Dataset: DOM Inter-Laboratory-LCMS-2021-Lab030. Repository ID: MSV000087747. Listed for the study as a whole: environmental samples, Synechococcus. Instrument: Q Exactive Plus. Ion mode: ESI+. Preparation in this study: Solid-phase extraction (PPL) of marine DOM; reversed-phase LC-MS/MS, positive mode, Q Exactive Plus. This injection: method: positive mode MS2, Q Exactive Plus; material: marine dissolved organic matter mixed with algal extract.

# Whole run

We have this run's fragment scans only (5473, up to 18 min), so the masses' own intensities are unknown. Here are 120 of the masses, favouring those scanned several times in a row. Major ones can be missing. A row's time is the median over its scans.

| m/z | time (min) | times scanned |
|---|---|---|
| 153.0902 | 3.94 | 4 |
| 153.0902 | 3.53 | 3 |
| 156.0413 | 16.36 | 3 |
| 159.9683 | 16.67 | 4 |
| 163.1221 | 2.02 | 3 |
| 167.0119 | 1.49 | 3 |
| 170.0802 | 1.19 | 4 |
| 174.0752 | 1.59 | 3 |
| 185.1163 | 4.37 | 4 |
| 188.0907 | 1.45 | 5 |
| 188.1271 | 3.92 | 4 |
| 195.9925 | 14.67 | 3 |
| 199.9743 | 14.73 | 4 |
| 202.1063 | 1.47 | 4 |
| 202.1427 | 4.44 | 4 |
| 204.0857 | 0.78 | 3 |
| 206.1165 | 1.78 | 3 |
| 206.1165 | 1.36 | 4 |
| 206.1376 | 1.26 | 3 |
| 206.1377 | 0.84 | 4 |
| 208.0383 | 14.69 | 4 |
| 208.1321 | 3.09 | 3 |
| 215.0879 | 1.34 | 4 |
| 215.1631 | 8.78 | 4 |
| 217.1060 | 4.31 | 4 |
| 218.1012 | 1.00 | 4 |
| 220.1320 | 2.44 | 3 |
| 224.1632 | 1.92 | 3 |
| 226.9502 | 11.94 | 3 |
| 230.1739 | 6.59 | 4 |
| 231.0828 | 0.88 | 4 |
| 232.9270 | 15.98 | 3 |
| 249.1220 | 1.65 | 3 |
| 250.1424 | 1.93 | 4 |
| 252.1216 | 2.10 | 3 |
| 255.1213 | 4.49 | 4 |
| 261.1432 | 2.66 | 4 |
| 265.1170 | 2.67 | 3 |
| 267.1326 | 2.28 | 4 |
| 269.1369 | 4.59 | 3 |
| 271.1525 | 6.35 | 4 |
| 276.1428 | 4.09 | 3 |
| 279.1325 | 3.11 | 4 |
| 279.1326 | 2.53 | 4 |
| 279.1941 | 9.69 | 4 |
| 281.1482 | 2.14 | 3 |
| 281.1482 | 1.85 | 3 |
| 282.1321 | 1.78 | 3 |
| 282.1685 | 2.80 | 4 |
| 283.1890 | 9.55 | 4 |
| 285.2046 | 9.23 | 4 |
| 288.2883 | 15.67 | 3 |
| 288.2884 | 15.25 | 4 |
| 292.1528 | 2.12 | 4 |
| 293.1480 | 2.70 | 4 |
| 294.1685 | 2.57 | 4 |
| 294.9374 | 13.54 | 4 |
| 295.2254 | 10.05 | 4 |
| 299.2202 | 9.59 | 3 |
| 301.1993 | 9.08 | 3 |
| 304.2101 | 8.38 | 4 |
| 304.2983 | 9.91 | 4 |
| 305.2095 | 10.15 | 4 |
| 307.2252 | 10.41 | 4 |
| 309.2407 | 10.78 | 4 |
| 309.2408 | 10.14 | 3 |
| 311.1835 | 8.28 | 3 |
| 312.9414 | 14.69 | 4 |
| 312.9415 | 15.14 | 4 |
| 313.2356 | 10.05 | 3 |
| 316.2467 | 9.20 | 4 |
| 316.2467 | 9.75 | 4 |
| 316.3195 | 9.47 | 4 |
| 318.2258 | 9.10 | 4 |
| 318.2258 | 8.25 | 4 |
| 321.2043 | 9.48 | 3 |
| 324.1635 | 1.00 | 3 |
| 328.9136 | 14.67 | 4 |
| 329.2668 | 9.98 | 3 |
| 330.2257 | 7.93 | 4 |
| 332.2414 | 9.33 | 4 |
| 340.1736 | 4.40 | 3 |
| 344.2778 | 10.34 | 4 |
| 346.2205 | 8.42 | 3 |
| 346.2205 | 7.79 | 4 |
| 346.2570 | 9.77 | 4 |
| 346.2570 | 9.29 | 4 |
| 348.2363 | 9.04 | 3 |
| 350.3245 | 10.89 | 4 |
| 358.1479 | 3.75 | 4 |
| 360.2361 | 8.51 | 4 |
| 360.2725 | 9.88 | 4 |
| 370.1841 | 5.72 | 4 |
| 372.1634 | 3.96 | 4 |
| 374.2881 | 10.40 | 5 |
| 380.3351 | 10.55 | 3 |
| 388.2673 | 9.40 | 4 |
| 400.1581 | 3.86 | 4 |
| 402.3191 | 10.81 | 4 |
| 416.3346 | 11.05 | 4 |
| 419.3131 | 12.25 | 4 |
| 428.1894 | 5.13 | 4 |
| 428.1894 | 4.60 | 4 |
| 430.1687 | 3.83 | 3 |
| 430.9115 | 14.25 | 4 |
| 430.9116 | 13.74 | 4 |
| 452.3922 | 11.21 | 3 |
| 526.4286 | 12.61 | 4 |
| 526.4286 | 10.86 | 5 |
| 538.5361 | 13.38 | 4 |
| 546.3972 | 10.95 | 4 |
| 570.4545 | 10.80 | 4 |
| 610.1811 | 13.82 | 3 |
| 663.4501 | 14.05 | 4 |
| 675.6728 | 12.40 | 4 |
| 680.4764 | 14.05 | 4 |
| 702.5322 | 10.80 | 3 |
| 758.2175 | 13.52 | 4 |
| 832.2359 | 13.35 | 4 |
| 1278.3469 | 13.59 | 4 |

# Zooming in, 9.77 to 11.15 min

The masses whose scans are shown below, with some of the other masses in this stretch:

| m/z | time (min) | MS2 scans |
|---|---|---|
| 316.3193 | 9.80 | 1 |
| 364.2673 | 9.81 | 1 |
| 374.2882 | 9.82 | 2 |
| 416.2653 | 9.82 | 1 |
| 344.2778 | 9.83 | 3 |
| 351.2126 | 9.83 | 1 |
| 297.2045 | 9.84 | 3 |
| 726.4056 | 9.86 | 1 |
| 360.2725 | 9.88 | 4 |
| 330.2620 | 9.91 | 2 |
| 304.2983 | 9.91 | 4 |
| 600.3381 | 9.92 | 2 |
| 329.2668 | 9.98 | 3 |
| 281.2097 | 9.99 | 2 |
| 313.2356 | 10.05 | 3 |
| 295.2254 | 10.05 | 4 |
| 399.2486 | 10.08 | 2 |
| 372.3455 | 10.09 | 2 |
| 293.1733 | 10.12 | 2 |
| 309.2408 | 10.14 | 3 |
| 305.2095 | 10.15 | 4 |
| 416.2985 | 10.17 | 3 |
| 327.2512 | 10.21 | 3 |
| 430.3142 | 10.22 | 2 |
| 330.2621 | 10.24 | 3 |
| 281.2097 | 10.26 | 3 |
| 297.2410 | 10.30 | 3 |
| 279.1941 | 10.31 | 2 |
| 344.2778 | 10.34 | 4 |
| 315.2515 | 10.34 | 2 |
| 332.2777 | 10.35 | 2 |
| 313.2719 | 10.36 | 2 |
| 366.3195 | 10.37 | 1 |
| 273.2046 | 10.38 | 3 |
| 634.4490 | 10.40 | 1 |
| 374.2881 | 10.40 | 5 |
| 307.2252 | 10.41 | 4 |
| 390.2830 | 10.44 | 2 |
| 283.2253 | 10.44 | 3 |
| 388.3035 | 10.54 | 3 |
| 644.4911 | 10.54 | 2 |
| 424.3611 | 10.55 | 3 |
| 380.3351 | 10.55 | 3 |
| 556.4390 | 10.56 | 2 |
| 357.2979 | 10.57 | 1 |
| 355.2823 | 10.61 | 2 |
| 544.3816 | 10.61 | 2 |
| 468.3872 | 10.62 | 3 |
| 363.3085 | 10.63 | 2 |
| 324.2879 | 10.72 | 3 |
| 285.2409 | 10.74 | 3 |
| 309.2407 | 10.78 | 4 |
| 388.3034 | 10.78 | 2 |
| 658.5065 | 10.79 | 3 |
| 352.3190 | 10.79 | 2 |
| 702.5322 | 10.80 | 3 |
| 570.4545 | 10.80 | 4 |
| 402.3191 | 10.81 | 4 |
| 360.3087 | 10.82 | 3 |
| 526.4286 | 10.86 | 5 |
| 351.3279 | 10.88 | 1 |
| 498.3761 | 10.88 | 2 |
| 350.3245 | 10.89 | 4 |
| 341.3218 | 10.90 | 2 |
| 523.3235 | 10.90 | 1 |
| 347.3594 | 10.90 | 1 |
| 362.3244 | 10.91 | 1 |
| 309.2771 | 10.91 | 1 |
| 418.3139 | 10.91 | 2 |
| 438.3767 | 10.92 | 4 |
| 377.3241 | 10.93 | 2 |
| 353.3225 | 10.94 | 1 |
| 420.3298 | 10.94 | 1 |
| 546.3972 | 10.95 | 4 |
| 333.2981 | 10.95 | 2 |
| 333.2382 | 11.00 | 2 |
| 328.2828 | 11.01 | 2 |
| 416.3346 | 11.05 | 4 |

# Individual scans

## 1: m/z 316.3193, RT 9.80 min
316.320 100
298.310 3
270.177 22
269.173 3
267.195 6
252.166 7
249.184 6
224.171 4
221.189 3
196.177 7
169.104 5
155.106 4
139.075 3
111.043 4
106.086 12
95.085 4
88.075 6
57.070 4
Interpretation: Ion formula C19H42NO2+; adduct and structure open.

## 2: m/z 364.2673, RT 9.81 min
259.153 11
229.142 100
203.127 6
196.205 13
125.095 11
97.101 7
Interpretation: C18H38NO6+; most likely C18H34O6 as [M+NH4]+. No structure assigned. Some main peaks are unassigned, so the spectrum may be mixed.

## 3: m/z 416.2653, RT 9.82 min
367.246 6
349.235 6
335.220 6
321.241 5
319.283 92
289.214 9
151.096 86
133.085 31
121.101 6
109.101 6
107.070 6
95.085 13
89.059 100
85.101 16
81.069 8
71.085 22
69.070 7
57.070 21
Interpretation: Tentatively 2-[2-(2-dodecoxyethoxy)ethoxy]ethyl hydrogen sulfate, CCCCCCCCCCCCOCCOCCOCCOS(=O)(=O)O or a related isomer (C18H38O7S, [M+NH4]+).
Peaks:
- 319.283 = C18H39O4+
- 151.096 = C6H15O4+
- 133.085 = C6H13O3+
- 121.101 = C9H13+
- 109.101 = C8H13+
- 107.070 = C4H11O3+
- 95.085 = C7H11+
- 89.059 = C4H9O2+
- 85.101 = C6H13+
- 81.069 = C6H9+
- 71.085 = C5H11+
- 69.070 = C5H9+
- 57.070 = C4H9+
Possible structures for C18H38O7S [M+NH4]+ (probability):
- 2-[2-(2-dodecoxyethoxy)ethoxy]ethyl hydrogen sulfate, CCCCCCCCCCCCOCCOCCOCCOS(=O)(=O)O 0.35
- not listed 0.65

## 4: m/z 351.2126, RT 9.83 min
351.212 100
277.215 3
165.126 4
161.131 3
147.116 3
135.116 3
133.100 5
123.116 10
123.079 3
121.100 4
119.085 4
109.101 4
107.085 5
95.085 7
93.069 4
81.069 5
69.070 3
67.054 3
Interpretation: C18H32NaO5+; most likely C18H32O5 as [M+Na]+. No structure assigned.
Peaks:
- 351.212 = precursor
- 277.215 = C18H29O2+
- 165.126 = C11H17O+
- 161.131 = C12H17+
- 147.116 = C11H15+
- 135.116 = C10H15+
- 133.100 = C10H13+
- 123.116 = C9H15+
- 123.079 = C8H11O+
- 121.100 = C9H13+
- 119.085 = C9H11+
- 109.101 = C8H13+
- 107.085 = C8H11+
- 95.085 = C7H11+
- 93.069 = C7H9+
- 81.069 = C6H9+
- 69.070 = C5H9+
- 67.054 = C5H7+

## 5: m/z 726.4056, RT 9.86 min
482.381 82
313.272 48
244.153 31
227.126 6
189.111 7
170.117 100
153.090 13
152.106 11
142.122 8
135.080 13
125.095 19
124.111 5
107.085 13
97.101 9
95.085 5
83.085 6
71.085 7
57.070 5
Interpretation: Tentative formulas, best first: C34H64NO13S+, score 0.64. Under C34H64NO13S+: peaks explained: 482.381 C28H52NO5+, 313.272 C19H37O3+, 244.153 C12H22NO4+, 227.126 C12H19O4+, 189.111 C9H17O4+, 170.117 C9H16NO2+, 153.090 C9H13O2+, 152.106 C9H14NO+, 135.080 C9H11O+, 125.095 C8H13O+, 107.085 C8H11+, 97.101 C7H13+, 95.085 C7H11+, 83.085 C6H11+, 71.085 C5H11+, 57.070 C4H9+.

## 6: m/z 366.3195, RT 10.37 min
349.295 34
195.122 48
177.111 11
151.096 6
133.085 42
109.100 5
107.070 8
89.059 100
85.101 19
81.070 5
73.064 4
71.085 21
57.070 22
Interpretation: C19H44NO5+; most likely C19H40O5 as [M+NH4]+. No structure assigned. Likely class: Organooxygen compounds.
Peaks:
- 195.122 = C8H19O5+
- 151.096 = C6H15O4+
- 109.100 = C8H13+
- 107.070 = C4H11O3+
- 85.101 = C6H13+
- 81.070 = C6H9+
- 73.064 = C4H9O+
- 71.085 = C5H11+
- 57.070 = C4H9+
Possible structures for C19H40O5 [M+NH4]+ (probability):
- 2-[2-[2-(2-undecoxyethoxy)ethoxy]ethoxy]ethanol, CCCCCCCCCCCOCCOCCOCCOCCO 0.50
- 2-[2-[2-[2-(9-methyldecoxy)ethoxy]ethoxy]ethoxy]ethanol, CC(C)CCCCCCCCOCCOCCOCCOCCO 0.04
- not listed 0.46

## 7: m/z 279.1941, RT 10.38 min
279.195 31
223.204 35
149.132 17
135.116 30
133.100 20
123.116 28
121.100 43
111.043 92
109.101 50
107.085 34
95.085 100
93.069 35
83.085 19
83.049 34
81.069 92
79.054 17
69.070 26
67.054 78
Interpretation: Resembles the [M+H-H2O]+ spectrum of FA 17:2;O (m/z 265.2162); the precursor differs by +O -H2. Ion formula C17H27O3+. Most simply CH2 oxidized to a carbonyl, position undetermined. The formula is firmer than the structure.
Peaks:
- 279.195 = precursor
- 149.132 = C11H17+
- 135.116 = C10H15+
- 133.100 = C10H13+
- 123.116 = C9H15+
- 121.100 = C9H13+
- 111.043 = C6H7O2+
- 109.101 = C8H13+
- 107.085 = C8H11+
- 95.085 = C7H11+
- 93.069 = C7H9+
- 83.085 = C6H11+
- 83.049 = C5H7O+
- 81.069 = C6H9+
- 79.054 = C6H7+
- 69.070 = C5H9+
- 67.054 = C5H7+

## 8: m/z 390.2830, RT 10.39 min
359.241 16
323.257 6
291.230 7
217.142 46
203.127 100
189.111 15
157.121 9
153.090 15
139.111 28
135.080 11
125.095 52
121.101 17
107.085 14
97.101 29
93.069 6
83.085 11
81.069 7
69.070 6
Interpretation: Ion formula C20H40NO6+; adduct and structure open. Likely class: Fatty Acyls.
Peaks:
- 359.241 = C19H35O6+
- 291.230 = C19H31O2+
- 217.142 = C11H21O4+
- 203.127 = C10H19O4+
- 189.111 = C9H17O4+
- 157.121 = C9H17O2+
- 153.090 = C9H13O2+
- 139.111 = C9H15O+
- 135.080 = C9H11O+
- 125.095 = C8H13O+
- 121.101 = C9H13+
- 107.085 = C8H11+
- 97.101 = C7H13+
- 93.069 = C7H9+
- 83.085 = C6H11+
- 81.069 = C6H9+
- 69.070 = C5H9+

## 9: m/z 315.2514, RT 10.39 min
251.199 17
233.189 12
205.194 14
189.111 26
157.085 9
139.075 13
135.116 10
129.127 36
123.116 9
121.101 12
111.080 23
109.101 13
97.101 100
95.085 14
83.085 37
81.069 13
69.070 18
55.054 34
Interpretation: Ion formula C18H35O4+; adduct and structure open.
Peaks:
- 251.199 = C16H27O2+
- 233.189 = C16H25O+
- 205.194 = C15H25+
- 189.111 = C9H17O4+
- 157.085 = C8H13O3+
- 139.075 = C8H11O2+
- 135.116 = C10H15+
- 129.127 = C8H17O+
- 123.116 = C9H15+
- 121.101 = C9H13+
- 111.080 = C7H11O+
- 109.101 = C8H13+
- 97.101 = C7H13+
- 95.085 = C7H11+
- 83.085 = C6H11+
- 81.069 = C6H9+
- 69.070 = C5H9+
- 55.054 = C4H7+

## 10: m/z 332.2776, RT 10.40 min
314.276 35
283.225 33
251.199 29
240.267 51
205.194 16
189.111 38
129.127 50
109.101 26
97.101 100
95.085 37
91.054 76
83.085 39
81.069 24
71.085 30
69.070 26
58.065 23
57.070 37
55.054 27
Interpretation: Ion formula C18H38NO4+; adduct and structure open.
Peaks:
- 283.225 = C17H31O3+
- 251.199 = C16H27O2+
- 240.267 = C16H34N+
- 205.194 = C15H25+
- 189.111 = C9H17O4+
- 129.127 = C8H17O+
- 109.101 = C8H13+
- 97.101 = C7H13+
- 95.085 = C7H11+
- 91.054 = C7H7+
- 83.085 = C6H11+
- 81.069 = C6H9+
- 71.085 = C5H11+
- 69.070 = C5H9+
- 57.070 = C4H9+
- 55.054 = C4H7+

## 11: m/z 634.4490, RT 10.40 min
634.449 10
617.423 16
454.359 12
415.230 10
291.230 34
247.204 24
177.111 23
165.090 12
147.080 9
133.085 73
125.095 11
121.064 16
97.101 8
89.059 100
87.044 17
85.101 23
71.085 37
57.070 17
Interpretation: Level 3: C33H60O10 | [M+NH4]+ | Nonoxynol-9 or isomer | CCCCCCCCCc1ccc(OCCOCCOCCOCCOCCOCCOCCOCCOCCO)cc1.
Peaks:
- 634.449 = precursor
- 617.423 = C33H61O10+
- 291.230 = C19H31O2+
- 247.204 = C17H27O+
- 177.111 = C8H17O4+
- 165.090 = C10H13O2+
- 147.080 = C10H11O+
- 133.085 = C6H13O3+
- 121.064 = C8H9O+
- 89.059 = C4H9O2+
- 87.044 = C4H7O2+
- 85.101 = C6H13+
- 71.085 = C5H11+
- 57.070 = C4H9+

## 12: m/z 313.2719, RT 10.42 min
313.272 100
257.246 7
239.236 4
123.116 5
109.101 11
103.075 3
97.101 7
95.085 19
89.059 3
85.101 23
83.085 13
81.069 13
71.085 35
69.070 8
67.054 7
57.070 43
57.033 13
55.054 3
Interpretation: Ion formula C19H37O3+; adduct and structure open. Likely class: Glycerolipids.
Peaks:
- 313.272 = precursor
- 257.246 = C16H33O2+
- 239.236 = C16H31O+
- 123.116 = C9H15+
- 109.101 = C8H13+
- 103.075 = C5H11O2+
- 97.101 = C7H13+
- 95.085 = C7H11+
- 85.101 = C6H13+
- 83.085 = C6H11+
- 81.069 = C6H9+
- 71.085 = C5H11+
- 69.070 = C5H9+
- 67.054 = C5H7+
- 57.070 = C4H9+
- 57.033 = C3H5O+
- 55.054 = C4H7+

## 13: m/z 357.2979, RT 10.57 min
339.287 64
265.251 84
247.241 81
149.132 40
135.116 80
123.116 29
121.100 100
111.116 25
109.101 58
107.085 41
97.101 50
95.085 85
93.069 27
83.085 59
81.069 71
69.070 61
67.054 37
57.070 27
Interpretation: C21H40O4, seen as [M+H]+: MG 18:1. Class: monoacylglycerol.
Peaks:
- 339.287 = C21H39O3+
- 265.251 = C18H33O+
- 247.241 = C18H31+
- 149.132 = C11H17+
- 135.116 = C10H15+
- 123.116 = C9H15+
- 121.100 = C9H13+
- 111.116 = C8H15+
- 109.101 = C8H13+
- 107.085 = C8H11+
- 97.101 = C7H13+
- 95.085 = C7H11+
- 93.069 = C7H9+
- 83.085 = C6H11+
- 81.069 = C6H9+
- 69.070 = C5H9+
- 67.054 = C5H7+
- 57.070 = C4H9+

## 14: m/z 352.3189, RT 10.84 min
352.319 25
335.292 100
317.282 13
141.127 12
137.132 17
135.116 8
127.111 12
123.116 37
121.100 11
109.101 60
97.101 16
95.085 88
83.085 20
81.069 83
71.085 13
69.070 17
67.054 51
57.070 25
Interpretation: Tentatively the lipid FA 22:3 (C22H38O2, [M+NH4]+).
Peaks:
- 352.319 = precursor
- 335.292 = C22H39O2+
- 317.282 = C22H37O+
- 141.127 = C9H17O+
- 137.132 = C10H17+
- 135.116 = C10H15+
- 127.111 = C8H15O+
- 123.116 = C9H15+
- 121.100 = C9H13+
- 109.101 = C8H13+
- 97.101 = C7H13+
- 95.085 = C7H11+
- 83.085 = C6H11+
- 81.069 = C6H9+
- 71.085 = C5H11+
- 69.070 = C5H9+
- 67.054 = C5H7+
- 57.070 = C4H9+

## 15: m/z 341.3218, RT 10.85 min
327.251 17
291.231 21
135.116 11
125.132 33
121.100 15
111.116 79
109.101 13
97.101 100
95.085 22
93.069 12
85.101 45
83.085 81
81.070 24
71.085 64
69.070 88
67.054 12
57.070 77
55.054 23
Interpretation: Ion formula probably C22H45S+.
Peaks:
- 125.132 = C9H17+
- 111.116 = C8H15+
- 109.101 = C8H13+
- 97.101 = C7H13+
- 95.085 = C7H11+
- 85.101 = C6H13+
- 83.085 = C6H11+
- 81.070 = C6H9+
- 71.085 = C5H11+
- 69.070 = C5H9+
- 67.054 = C5H7+
- 57.070 = C4H9+
- 55.054 = C4H7+
Possible structures (probability):
- 1-ethylsulfanyl-3,7,11,15-tetramethylhexadec-2-ene, CCSCC=C(C)CCCC(C)CCCC(C)CCCC(C)C as [M+H]+ 0.21
- CC(=CC[S+](C)C)CCCC(C)CCCC(C)CCCC(C)C as [M]+ 0.07
- not listed 0.72

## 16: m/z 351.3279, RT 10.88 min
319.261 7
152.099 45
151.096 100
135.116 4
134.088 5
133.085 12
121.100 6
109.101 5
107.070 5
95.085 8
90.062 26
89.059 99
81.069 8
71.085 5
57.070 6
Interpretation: Tentatively 2-[2-(2-tridecoxyethoxy)ethoxy]ethanol, CCCCCCCCCCCCCOCCOCCOCCO or a related isomer (C19H40O4, [M+NH4]+). Likely class: Organooxygen compounds. What was isolated is the M+1 isotope of that ion.

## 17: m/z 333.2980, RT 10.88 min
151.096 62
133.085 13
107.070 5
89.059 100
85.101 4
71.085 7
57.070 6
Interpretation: Tentatively 2-[2-(2-tridecoxyethoxy)ethoxy]ethanol, CCCCCCCCCCCCCOCCOCCOCCO or a related isomer (C19H40O4, [M+H]+). Likely class: Organooxygen compounds.
Peaks:
- 151.096 = C6H15O4+
- 107.070 = C4H11O3+
- 85.101 = C6H13+
- 71.085 = C5H11+
- 57.070 = C4H9+

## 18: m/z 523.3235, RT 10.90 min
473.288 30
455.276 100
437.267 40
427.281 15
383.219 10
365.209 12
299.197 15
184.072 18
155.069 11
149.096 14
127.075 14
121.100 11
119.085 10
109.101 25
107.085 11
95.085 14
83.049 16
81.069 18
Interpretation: C29H47O8+; most likely C29H46O8 as [M+H]+. No structure assigned.
Peaks:
- 473.288 = C28H41O6+
- 455.276 = C28H39O5+
- 437.267 = C28H37O4+
- 427.281 = C27H39O4+
- 155.069 = C8H11O3+
- 149.096 = C10H13O+
- 127.075 = C7H11O2+
- 121.100 = C9H13+
- 119.085 = C9H11+
- 109.101 = C8H13+
- 107.085 = C8H11+
- 95.085 = C7H11+
- 83.049 = C5H7O+
- 81.069 = C6H9+

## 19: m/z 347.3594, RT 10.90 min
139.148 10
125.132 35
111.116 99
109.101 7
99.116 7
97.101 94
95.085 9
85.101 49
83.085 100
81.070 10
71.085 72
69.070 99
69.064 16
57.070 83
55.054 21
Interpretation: Small ions: 139.148 C10H19+, 125.132 C9H17+, 111.116 C8H15+, 109.101 C8H13+, 99.116 C7H15+, 97.101 C7H13+, 95.085 C7H11+, 85.101 C6H13+, 83.085 C6H11+, 81.070 C6H9+, 71.085 C5H11+, 69.070 C5H9+, 57.070 C4H9+, 55.054 C4H7+.

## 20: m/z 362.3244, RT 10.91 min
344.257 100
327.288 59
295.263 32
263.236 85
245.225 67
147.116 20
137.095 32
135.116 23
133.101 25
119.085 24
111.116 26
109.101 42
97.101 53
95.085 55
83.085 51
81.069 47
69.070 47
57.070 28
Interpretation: C20H44NO4+; most likely C20H40O4 as [M+NH4]+. No structure assigned. Likely class: Fatty Acyls.
Peaks:
- 327.288 = C20H39O3+
- 263.236 = C18H31O+
- 245.225 = C18H29+
- 147.116 = C11H15+
- 137.095 = C9H13O+
- 135.116 = C10H15+
- 133.101 = C10H13+
- 119.085 = C9H11+
- 111.116 = C8H15+
- 109.101 = C8H13+
- 97.101 = C7H13+
- 95.085 = C7H11+
- 83.085 = C6H11+
- 81.069 = C6H9+
- 69.070 = C5H9+
- 57.070 = C4H9+

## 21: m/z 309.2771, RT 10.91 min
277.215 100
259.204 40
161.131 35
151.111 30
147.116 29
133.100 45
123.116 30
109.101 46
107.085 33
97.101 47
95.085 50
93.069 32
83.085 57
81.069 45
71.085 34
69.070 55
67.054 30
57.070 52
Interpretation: Ion formula C20H37O2+; adduct and structure open. Likely class: Fatty Acyls.
Peaks:
- 161.131 = C12H17+
- 151.111 = C10H15O+
- 147.116 = C11H15+
- 133.100 = C10H13+
- 123.116 = C9H15+
- 109.101 = C8H13+
- 107.085 = C8H11+
- 97.101 = C7H13+
- 95.085 = C7H11+
- 93.069 = C7H9+
- 83.085 = C6H11+
- 81.069 = C6H9+
- 71.085 = C5H11+
- 69.070 = C5H9+
- 67.054 = C5H7+
- 57.070 = C4H9+

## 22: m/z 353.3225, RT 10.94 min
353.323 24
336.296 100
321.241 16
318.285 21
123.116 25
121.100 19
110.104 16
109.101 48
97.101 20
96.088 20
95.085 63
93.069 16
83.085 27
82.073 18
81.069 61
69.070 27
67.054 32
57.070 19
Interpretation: Ion formula probably C22H42NO2+. What was isolated is the M+1 isotope of that ion.

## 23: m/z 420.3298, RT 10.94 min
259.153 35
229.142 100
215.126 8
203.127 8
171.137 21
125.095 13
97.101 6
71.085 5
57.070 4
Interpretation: Tentatively Bis(2-butoxyethyl) decanedioate, CCCCOCCOC(=O)CCCCCCCCC(=O)OCCOCCCC or a related isomer (C22H42O6, [M+NH4]+). Likely class: Fatty Acyls.
Peaks:
- 229.142 = C12H21O4+
- 215.126 = C11H19O4+
- 203.127 = C10H19O4+
- 171.137 = C10H19O2+
- 125.095 = C8H13O+
- 97.101 = C7H13+
- 71.085 = C5H11+
- 57.070 = C4H9+

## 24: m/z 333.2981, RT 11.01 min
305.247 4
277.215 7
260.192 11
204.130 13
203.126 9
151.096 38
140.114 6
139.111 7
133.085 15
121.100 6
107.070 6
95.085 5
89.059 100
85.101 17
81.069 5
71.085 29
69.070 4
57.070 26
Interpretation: Tentatively 2-[2-(2-tridecoxyethoxy)ethoxy]ethanol, CCCCCCCCCCCCCOCCOCCOCCO or a related isomer (C19H40O4, [M+H]+). Likely class: Organooxygen compounds.
Peaks:
- 151.096 = C6H15O4+
- 139.111 = C9H15O+
- 121.100 = C9H13+
- 107.070 = C4H11O3+
- 95.085 = C7H11+
- 85.101 = C6H13+
- 81.069 = C6H9+
- 71.085 = C5H11+
- 69.070 = C5H9+
- 57.070 = C4H9+

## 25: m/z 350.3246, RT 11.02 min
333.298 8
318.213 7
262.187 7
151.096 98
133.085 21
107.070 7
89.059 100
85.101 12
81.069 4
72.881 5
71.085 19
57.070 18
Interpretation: Elutes with scan 17, and the two masses fit one molecule, C19H40O4, as [M+H]+ there and [M+NH4]+ here. Tentatively 2-[2-(2-tridecoxyethoxy)ethoxy]ethanol, CCCCCCCCCCCCCOCCOCCOCCO or a related isomer (C19H40O4, [M+NH4]+). Likely class: Organooxygen compounds.
Peaks:
- 333.298 = C19H41O4+
- 151.096 = C6H15O4+
- 107.070 = C4H11O3+
- 85.101 = C6H13+
- 81.069 = C6H9+
- 71.085 = C5H11+
- 57.070 = C4H9+

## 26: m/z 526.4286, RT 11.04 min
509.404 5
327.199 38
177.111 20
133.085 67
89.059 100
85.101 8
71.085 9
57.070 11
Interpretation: C27H60NO8+; most likely C27H56O8 as [M+NH4]+. No structure assigned. Likely class: Organooxygen compounds.
Peaks:
- 327.199 = C14H31O8+
- 85.101 = C6H13+
- 71.085 = C5H11+
- 57.070 = C4H9+
Possible structures for C27H56O8 [M+NH4]+ (probability):
- CCCCCCCCCCCCCOCCOCCOCCOCCOCCOCCOCCO 0.19
- CCCCCCCCCCCC(C)OCCOCCOCCOCCOCCOCCOCCO (in silico) 0.10
- not listed 0.71

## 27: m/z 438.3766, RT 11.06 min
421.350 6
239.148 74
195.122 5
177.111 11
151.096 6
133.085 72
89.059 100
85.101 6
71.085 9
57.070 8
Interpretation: C23H52NO6+; most likely C23H48O6 as [M+NH4]+. No structure assigned. Likely class: Organooxygen compounds.
Peaks:
- 421.350 = C23H49O6+
- 239.148 = C10H23O6+
- 195.122 = C8H19O5+
- 151.096 = C6H15O4+
- 85.101 = C6H13+
- 71.085 = C5H11+
- 57.070 = C4H9+
Possible structures for C23H48O6 [M+NH4]+ (probability):
- 2-[2-[2-[2-(2-tridecoxyethoxy)ethoxy]ethoxy]ethoxy]ethanol, CCCCCCCCCCCCCOCCOCCOCCOCCOCCO 0.22
- CCCCCCCCCCCC(C)OCCOCCOCCOCCOCCO (in silico) 0.05
- not listed 0.73

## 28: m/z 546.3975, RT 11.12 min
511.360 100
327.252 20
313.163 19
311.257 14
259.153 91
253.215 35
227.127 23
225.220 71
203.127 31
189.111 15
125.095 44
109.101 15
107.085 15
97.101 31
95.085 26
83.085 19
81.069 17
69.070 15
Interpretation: Precursor loses H2O + NH3 to 511.360. Tentative formulas, best first: C29H56NO8+, score 0.84. Under C29H56NO8+: fragment formulas: 511.360 C29H51O7+, 327.252 C19H35O4+, 311.257 C19H35O3+, 259.153 C13H23O5+, 253.215 C16H29O2+, 227.127 C12H19O4+, 225.220 C15H29O+, 203.127 C10H19O4+, 189.111 C9H17O4+, 125.095 C8H13O+, 109.101 C8H13+, 107.085 C8H11+, 97.101 C7H13+, 95.085 C7H11+, 83.085 C6H11+, 81.069 C6H9+, 69.070 C5H9+.

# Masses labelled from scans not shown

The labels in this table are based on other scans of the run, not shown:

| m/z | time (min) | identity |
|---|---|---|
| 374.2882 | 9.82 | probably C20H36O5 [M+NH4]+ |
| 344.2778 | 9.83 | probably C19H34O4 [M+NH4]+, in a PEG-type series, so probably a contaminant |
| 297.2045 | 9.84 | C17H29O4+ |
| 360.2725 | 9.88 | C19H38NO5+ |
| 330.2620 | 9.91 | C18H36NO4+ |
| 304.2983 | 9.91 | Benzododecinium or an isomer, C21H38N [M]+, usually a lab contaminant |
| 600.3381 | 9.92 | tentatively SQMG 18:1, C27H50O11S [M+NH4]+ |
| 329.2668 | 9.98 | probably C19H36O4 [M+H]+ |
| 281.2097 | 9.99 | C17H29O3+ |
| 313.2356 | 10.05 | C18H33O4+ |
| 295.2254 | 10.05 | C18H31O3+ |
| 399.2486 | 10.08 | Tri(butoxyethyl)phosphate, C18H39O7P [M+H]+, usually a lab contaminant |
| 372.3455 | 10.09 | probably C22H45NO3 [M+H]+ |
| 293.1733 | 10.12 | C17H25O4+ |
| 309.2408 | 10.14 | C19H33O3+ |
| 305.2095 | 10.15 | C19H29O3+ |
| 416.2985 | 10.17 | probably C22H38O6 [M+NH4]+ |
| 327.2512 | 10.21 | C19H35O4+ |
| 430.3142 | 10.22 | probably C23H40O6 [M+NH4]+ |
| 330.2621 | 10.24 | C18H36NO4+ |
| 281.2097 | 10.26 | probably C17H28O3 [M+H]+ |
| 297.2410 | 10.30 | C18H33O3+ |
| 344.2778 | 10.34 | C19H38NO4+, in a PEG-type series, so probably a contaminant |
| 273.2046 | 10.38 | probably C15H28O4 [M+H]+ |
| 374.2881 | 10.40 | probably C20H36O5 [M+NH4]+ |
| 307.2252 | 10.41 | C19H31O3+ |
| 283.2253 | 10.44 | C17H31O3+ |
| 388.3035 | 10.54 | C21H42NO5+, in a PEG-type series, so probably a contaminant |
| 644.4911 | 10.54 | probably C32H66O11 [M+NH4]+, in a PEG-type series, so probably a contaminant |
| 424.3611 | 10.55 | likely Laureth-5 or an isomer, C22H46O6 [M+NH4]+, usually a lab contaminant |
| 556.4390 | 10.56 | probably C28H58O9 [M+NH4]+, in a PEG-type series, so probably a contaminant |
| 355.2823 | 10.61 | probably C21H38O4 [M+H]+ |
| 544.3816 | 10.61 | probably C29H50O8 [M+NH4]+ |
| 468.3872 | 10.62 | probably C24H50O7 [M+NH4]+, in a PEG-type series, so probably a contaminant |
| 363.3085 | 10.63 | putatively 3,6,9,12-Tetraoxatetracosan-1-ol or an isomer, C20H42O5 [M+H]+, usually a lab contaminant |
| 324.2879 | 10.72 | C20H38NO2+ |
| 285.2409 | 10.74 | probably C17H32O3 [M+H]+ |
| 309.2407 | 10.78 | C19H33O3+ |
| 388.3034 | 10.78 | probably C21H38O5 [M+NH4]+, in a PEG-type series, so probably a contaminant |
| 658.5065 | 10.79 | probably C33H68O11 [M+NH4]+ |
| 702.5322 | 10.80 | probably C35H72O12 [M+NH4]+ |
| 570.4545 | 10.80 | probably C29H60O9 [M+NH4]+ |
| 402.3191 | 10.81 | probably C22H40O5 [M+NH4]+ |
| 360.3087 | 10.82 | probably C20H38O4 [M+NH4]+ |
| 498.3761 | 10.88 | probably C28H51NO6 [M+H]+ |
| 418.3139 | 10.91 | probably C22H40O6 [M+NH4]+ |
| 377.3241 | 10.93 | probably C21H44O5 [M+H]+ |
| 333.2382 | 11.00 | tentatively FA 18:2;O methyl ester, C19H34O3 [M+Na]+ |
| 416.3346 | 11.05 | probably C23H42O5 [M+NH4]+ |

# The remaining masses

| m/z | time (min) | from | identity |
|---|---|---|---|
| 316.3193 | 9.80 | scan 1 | probably C19H42NO2+ |
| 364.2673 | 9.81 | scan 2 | probably C18H34O6 [M+NH4]+ (the spectrum may be mixed) |
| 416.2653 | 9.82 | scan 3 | tentatively 2-[2-(2-dodecoxyethoxy)ethoxy]ethyl hydrogen sulfate or an isomer, C18H38O7S [M+NH4]+, usually a lab contaminant |
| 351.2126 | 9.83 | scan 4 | probably C18H32O5 [M+Na]+ |
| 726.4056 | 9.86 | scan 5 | not assigned |
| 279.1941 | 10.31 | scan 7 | C17H27O3+ |
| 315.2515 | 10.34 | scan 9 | C18H35O4+ |
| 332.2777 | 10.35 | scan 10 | C18H38NO4+ |
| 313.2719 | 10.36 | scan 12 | C19H37O3+ |
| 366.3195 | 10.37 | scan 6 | probably C19H40O5 [M+NH4]+ |
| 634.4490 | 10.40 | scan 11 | tentatively Nonoxynol-9 or an isomer, C33H60O10 [M+NH4]+, usually a lab contaminant |
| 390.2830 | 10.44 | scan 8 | C20H40NO6+ |
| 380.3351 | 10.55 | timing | probably [M+NH4]+ of the molecule that gives 363.3085 (putatively 3,6,9,12-Tetraoxatetracosan-1-ol or an isomer), usually a lab contaminant |
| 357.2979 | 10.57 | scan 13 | putatively MG 18:1, C21H40O4 [M+H]+ |
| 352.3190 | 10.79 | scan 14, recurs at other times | tentatively FA 22:3, C22H38O2 [M+NH4]+ (perhaps background, or a peak's tail) |
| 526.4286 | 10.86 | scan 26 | probably C27H56O8 [M+NH4]+ |
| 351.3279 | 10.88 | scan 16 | perhaps an isotope peak of C19H44NO4+ |
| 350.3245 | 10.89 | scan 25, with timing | probably [M+NH4]+ of the molecule that gives 333.2981 (tentatively 2-[2-(2-tridecoxyethoxy)ethoxy]ethanol or an isomer), usually a lab contaminant |
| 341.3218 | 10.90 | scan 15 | tentatively C22H45S+ |
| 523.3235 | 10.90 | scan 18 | probably C29H46O8 [M+H]+ |
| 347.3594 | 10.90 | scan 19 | not assigned |
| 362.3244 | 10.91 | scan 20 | probably C20H40O4 [M+NH4]+ |
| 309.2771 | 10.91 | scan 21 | C20H37O2+ |
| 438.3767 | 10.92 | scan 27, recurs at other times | probably C23H48O6 [M+NH4]+ (perhaps background, or a peak's tail) |
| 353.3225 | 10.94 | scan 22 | perhaps an isotope peak of C22H42NO2+ |
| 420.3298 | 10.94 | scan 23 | tentatively Bis(2-butoxyethyl) decanedioate or an isomer, C22H42O6 [M+NH4]+, usually a lab contaminant |
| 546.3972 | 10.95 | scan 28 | not assigned |
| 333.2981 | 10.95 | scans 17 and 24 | tentatively 2-[2-(2-tridecoxyethoxy)ethoxy]ethanol or an isomer, C19H40O4 [M+H]+, usually a lab contaminant |
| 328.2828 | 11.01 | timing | probably [M+NH4]+ of the molecule that gives 333.2382 (tentatively FA 18:2;O methyl ester) |

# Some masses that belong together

- At 10.63 min, 2 masses probably come from one molecule, putatively 3,6,9,12-Tetraoxatetracosan-1-ol or an isomer (C20H42O5), usually a lab contaminant: 363.3085 [M+H]+ and 380.3351 [M+NH4]+.
- At 10.95 min, 2 masses probably come from one molecule, tentatively 2-[2-(2-tridecoxyethoxy)ethoxy]ethanol or an isomer (C19H40O4), usually a lab contaminant: 333.2981 [M+H]+ and 350.3245 [M+NH4]+.
- At 11.00 min, 2 masses probably come from one molecule, tentatively FA 18:2;O methyl ester (C19H34O3): 333.2382 [M+Na]+ and 328.2828 [M+NH4]+.